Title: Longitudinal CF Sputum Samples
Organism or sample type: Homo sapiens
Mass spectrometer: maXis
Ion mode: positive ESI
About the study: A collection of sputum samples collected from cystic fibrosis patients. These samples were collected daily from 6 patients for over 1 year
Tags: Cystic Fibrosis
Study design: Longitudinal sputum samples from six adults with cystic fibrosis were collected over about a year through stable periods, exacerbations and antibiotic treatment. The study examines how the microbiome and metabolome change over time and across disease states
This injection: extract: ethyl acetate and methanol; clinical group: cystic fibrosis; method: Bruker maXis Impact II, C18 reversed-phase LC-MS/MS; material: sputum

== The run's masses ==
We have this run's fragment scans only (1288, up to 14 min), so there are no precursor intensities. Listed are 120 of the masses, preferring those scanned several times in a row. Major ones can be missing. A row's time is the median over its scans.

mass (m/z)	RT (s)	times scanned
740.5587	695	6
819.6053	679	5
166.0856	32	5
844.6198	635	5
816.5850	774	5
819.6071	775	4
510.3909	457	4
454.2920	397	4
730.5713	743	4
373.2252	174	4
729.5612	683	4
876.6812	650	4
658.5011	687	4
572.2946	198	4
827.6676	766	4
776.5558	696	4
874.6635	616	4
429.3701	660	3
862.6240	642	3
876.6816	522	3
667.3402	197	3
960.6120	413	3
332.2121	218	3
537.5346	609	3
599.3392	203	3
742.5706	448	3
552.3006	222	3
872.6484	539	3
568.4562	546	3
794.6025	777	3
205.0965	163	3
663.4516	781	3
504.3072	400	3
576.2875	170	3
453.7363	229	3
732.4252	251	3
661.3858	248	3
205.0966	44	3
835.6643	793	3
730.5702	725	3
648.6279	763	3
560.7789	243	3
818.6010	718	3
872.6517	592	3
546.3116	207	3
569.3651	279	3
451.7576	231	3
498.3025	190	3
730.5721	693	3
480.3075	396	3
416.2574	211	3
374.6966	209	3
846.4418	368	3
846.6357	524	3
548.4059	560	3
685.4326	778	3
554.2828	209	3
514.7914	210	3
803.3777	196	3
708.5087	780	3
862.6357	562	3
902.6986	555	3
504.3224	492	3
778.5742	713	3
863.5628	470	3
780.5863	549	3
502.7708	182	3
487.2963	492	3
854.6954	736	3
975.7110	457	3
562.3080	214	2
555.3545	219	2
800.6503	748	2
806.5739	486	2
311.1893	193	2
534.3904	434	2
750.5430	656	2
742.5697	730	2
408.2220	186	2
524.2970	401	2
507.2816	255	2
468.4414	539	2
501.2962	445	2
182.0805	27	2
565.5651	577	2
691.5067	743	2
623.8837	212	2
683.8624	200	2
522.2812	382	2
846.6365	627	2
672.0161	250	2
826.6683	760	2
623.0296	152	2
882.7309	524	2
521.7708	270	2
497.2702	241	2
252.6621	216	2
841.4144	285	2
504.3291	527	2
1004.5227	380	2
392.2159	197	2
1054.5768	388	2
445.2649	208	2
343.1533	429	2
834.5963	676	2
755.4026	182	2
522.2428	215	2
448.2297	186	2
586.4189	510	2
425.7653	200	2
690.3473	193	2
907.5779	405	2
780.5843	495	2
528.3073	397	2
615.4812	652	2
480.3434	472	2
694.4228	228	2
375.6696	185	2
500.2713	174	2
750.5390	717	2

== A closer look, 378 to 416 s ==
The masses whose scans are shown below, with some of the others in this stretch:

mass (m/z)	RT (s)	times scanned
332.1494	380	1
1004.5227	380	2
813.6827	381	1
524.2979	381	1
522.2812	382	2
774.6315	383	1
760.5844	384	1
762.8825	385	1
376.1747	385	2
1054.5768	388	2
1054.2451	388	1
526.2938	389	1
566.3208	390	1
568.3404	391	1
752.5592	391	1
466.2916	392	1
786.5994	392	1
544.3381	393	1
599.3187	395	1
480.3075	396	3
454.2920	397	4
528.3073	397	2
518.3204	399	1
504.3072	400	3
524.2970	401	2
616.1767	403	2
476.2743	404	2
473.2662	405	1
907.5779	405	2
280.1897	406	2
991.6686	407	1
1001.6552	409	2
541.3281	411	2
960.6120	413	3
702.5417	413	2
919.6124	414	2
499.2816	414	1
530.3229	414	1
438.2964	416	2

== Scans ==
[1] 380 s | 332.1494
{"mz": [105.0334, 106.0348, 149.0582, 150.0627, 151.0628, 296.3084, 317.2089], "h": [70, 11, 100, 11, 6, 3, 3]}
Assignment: Fragments: 149.0582 C9H9O2+, 105.0334 C7H5O+. Diethylene glycol dibenzoate, O=C(OCCOCCOC(=O)c1ccccc1)c1ccccc1; C18H18O5, [M+NH4]+. No standard was run. Estimated probability 0.95.
Candidates for C18H18O5 [M+NH4]+, with the chance of each: Diethylene glycol dibenzoate, O=C(OCCOCCOC(=O)c1ccccc1)c1ccccc1 0.95 | none of these 0.05

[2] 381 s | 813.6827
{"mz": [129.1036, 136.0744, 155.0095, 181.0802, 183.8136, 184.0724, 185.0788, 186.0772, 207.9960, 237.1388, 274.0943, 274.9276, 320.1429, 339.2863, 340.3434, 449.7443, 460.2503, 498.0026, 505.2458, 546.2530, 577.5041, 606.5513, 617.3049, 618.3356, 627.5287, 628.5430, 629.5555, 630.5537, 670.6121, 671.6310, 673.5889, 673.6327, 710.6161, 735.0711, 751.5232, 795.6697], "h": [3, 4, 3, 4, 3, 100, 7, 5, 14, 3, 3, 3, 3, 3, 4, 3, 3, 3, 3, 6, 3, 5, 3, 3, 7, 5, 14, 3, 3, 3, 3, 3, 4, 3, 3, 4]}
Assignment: Level 3: SM 42:2;O2 | C47H93N2O6P | [M+H]+.

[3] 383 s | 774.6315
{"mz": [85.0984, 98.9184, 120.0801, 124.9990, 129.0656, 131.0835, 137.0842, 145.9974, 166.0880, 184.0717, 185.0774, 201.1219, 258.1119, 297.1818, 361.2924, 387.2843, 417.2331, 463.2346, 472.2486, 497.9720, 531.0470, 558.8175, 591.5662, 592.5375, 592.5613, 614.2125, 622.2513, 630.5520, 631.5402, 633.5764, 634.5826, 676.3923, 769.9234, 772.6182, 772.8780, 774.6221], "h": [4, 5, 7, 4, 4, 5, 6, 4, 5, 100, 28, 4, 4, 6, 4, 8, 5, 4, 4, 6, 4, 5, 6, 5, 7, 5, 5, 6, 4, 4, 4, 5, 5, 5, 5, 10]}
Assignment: Assigned product ions: 630.5520 C37H77NO4P+, 592.5613 C38H74NO3+, 591.5662 C39H75O3+, 120.0801 C8H10N+. [M+H]+ of PC O-36:1, C44H88NO7P (rule-based lipid annotation).

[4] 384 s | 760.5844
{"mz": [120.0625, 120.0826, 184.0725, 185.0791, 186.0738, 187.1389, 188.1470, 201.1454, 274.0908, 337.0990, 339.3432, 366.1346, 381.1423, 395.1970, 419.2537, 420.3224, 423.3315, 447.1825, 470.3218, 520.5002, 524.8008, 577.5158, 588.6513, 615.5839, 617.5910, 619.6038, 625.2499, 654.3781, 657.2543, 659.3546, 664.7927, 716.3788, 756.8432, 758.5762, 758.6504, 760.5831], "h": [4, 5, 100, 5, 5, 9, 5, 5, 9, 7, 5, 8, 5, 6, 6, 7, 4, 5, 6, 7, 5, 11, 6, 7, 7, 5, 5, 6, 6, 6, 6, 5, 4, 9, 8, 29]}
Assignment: Level 3: PC 34:1 | C42H82NO8P | [M+H]+. Only the total of carbons and double bonds is known.

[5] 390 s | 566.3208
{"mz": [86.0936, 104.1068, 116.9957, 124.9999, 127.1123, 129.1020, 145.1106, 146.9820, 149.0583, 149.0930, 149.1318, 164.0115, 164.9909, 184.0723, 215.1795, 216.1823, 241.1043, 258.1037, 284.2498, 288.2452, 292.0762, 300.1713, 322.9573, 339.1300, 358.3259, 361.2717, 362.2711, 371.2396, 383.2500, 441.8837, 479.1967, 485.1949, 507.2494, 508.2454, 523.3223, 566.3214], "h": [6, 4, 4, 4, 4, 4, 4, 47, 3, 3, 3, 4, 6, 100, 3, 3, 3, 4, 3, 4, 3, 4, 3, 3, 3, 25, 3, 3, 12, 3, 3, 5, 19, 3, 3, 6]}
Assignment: Ion formula C28H50NNaO7P+; adduct and structure open. Estimated probability 1.00.

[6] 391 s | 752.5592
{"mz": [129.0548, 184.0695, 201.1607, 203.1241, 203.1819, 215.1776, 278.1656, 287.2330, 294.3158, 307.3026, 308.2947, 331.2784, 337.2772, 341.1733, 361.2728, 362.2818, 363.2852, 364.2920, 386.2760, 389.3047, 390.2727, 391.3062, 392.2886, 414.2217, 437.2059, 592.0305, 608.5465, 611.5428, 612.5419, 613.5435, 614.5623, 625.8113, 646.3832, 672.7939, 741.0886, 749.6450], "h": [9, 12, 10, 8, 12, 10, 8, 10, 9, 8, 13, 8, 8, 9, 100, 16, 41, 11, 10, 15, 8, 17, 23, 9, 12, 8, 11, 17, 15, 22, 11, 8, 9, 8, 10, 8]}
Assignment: Ion formula C43H79NO7P+; adduct and structure open. Estimated probability 0.97. Class: Glycerophospholipids.

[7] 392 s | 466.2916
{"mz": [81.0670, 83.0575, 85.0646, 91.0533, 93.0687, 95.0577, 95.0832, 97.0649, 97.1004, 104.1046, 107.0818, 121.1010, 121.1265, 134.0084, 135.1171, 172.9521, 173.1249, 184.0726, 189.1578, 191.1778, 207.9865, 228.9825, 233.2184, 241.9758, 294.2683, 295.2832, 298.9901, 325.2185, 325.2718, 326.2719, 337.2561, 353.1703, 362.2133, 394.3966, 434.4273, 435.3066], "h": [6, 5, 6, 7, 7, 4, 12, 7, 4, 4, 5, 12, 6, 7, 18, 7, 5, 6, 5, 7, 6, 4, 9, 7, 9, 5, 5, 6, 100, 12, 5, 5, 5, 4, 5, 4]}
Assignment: Ion formula C22H45NO7P+; adduct and structure open. Estimated probability 0.99. Class: Glycerophospholipids.

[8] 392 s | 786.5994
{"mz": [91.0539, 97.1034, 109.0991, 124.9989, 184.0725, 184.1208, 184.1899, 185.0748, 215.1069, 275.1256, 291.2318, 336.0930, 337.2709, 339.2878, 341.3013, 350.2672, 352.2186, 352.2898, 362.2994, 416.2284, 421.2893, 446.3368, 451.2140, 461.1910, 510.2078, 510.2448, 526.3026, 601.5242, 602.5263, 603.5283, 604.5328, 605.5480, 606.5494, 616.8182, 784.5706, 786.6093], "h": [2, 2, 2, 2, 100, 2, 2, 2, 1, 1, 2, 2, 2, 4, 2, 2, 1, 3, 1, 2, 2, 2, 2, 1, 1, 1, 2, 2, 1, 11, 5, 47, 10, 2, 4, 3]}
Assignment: Assigned ions: 605.5480 C39H73O4+, 603.5283 C39H71O4+, 339.2878 C21H39O3+. Lipid: PC 36:2 (C44H84NO8P, [M+H]+).

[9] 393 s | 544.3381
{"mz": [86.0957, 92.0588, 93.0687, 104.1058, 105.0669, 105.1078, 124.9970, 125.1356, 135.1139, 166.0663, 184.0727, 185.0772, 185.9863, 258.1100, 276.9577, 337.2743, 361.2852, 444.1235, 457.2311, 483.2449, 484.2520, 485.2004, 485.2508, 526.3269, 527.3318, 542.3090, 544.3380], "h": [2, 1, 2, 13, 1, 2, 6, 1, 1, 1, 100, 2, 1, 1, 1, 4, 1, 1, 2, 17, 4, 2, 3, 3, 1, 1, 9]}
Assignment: LPC 20:4, C28H50NO7P, [M+H]+; lysophosphatidylcholine by its class-specific fragments.

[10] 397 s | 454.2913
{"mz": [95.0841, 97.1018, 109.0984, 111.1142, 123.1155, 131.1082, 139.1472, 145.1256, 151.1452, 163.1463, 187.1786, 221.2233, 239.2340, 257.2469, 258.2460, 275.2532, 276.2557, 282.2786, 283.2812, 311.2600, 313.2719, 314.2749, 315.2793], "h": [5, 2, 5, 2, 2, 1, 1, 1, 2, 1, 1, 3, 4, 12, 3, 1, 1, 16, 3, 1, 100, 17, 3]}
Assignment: Peaks explained: 313.2719 C19H37O3+, 282.2786 C18H36NO+, 257.2469 C16H33O2+, 95.0841 C7H11+. LPE 16:0, C21H44NO7P, [M+H]+; lysophosphatidylethanolamine by its class-specific fragments. Branching and the place of the chain on the backbone are not determined.

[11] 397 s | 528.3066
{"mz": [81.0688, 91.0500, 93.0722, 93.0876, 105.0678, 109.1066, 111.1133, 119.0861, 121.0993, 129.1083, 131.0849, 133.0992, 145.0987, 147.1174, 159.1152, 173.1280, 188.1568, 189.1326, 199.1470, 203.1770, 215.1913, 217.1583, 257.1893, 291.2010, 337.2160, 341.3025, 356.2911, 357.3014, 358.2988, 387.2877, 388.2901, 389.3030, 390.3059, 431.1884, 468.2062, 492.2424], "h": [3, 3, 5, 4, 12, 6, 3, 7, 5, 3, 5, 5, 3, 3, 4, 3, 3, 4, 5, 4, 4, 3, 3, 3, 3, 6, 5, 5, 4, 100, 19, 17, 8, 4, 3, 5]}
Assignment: Lipid: LPE 22:5 (C27H46NO7P, [M+H]+).

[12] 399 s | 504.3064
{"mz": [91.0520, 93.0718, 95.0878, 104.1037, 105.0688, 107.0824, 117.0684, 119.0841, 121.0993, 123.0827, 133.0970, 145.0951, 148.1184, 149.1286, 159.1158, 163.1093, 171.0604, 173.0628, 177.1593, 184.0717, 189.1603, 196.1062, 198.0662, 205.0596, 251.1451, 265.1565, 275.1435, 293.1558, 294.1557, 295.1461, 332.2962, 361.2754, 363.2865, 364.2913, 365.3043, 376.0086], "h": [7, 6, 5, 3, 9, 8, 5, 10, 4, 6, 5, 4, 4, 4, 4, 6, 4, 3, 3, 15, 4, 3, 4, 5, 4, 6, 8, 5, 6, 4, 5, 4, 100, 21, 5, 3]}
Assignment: Ion formula C25H47NO7P+; adduct and structure open. Estimated probability 0.94.

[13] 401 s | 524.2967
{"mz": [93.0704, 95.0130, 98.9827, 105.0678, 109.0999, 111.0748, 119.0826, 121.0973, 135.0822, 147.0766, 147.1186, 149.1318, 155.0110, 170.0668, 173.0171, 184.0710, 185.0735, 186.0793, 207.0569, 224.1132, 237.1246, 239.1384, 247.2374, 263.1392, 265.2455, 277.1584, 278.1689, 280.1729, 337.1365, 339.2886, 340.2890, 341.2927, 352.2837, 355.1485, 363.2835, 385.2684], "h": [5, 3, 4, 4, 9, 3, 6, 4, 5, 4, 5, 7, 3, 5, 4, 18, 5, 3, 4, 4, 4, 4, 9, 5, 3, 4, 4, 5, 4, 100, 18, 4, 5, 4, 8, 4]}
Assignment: Ion formula C24H47NO9P+; adduct and structure open. Estimated probability 0.99. Class: Glycerophospholipids.

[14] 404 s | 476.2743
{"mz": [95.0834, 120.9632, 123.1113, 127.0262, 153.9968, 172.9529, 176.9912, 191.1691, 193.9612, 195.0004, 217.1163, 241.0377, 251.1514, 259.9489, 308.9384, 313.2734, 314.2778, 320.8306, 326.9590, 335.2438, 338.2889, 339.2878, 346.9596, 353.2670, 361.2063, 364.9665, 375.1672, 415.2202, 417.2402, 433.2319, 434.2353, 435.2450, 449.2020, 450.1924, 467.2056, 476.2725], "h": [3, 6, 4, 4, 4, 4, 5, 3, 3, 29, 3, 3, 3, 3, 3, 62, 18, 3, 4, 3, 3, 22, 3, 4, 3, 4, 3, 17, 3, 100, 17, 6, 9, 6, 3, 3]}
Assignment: Tentative: LPE 16:0 (C21H44NO7P, [M+Na]+).

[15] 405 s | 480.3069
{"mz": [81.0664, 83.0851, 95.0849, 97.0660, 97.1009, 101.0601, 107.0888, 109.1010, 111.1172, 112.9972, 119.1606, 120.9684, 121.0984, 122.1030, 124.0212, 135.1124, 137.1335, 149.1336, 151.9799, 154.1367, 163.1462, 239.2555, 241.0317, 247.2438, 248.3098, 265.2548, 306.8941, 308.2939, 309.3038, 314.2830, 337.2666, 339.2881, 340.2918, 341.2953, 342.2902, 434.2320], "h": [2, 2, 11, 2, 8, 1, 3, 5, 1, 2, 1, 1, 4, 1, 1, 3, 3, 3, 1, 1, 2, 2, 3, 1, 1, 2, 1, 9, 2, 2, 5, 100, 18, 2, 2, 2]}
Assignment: lysophosphatidylethanolamine; LPE 18:1; C23H46NO7P; [M+H]+.

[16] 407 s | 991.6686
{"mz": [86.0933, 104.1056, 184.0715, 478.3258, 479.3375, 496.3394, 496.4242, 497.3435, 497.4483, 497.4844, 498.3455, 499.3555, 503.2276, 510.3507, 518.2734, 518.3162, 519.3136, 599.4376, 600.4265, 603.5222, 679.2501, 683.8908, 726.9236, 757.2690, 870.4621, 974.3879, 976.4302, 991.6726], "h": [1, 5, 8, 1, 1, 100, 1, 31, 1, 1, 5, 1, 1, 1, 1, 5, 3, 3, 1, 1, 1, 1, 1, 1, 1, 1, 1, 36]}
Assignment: Ion formula C48H101N2O14P2+; adduct and structure open. Estimated probability 0.98.

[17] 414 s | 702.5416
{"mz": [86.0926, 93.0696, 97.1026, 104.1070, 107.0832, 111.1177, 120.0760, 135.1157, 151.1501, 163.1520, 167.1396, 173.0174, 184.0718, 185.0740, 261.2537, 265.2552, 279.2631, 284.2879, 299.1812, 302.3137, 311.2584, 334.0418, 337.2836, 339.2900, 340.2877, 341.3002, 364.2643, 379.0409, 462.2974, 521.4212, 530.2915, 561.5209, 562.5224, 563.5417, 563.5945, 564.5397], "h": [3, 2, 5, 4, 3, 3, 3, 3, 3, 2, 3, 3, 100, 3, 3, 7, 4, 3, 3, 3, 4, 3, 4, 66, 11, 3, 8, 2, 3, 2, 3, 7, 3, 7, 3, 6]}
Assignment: Ion formula C39H77NO7P+; adduct and structure open. Estimated probability 1.00.

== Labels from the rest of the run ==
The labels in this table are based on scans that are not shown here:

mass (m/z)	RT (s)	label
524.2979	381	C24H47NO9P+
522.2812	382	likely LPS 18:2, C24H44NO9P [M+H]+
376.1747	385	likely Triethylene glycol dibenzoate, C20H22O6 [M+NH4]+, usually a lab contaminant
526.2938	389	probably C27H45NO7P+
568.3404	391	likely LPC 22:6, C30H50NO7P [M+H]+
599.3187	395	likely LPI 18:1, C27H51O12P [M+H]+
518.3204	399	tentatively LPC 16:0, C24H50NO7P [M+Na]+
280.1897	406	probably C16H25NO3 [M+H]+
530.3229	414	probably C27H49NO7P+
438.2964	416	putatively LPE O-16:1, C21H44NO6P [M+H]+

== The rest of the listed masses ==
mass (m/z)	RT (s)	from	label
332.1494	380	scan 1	Diethylene glycol dibenzoate, C18H18O5 [M+NH4]+, usually a lab contaminant
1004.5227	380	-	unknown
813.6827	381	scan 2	SM 42:2;O2, C47H93N2O6P [M+H]+
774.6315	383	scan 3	PC O-36:1, C44H88NO7P [M+H]+
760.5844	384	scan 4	PC 34:1, C42H82NO8P [M+H]+
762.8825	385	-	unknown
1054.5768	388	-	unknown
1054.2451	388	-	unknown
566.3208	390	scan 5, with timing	probably [M+Na]+ of the molecule that gives 544.3381 (LPC 20:4)
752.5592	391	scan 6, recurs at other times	C43H79NO7P+ (perhaps background, or a peak's tail)
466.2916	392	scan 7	C22H45NO7P+
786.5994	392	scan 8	PC 36:2, C44H84NO8P [M+H]+
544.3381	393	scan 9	LPC 20:4, C28H50NO7P [M+H]+
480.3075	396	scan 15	LPE 18:1, C23H46NO7P [M+H]+
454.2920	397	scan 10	LPE 16:0, C21H44NO7P [M+H]+
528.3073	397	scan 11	LPE 22:5, C27H46NO7P [M+H]+
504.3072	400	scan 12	C25H47NO7P+
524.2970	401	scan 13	C24H47NO9P+
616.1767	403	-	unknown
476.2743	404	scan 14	tentatively LPE 16:0 or an isomer, C21H44NO7P [M+Na]+
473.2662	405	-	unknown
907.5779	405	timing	probably [2M+H]+ of the molecule that gives 476.2743 (tentatively LPE 16:0 or an isomer)
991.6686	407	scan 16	C48H101N2O14P2+
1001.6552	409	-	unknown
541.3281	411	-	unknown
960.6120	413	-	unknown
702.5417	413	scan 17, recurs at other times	C39H77NO7P+ (perhaps background, or a peak's tail)
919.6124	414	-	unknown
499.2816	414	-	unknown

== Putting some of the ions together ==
- At 393 s, 2 masses probably come from one molecule, LPC 20:4 (C28H50NO7P): 544.3381 [M+H]+ and 566.3208 [M+Na]+.
- At 404 s, 2 masses probably come from one molecule, tentatively LPE 16:0 or an isomer (C21H44NO7P): 476.2743 [M+Na]+ and 907.5779 [2M+H]+.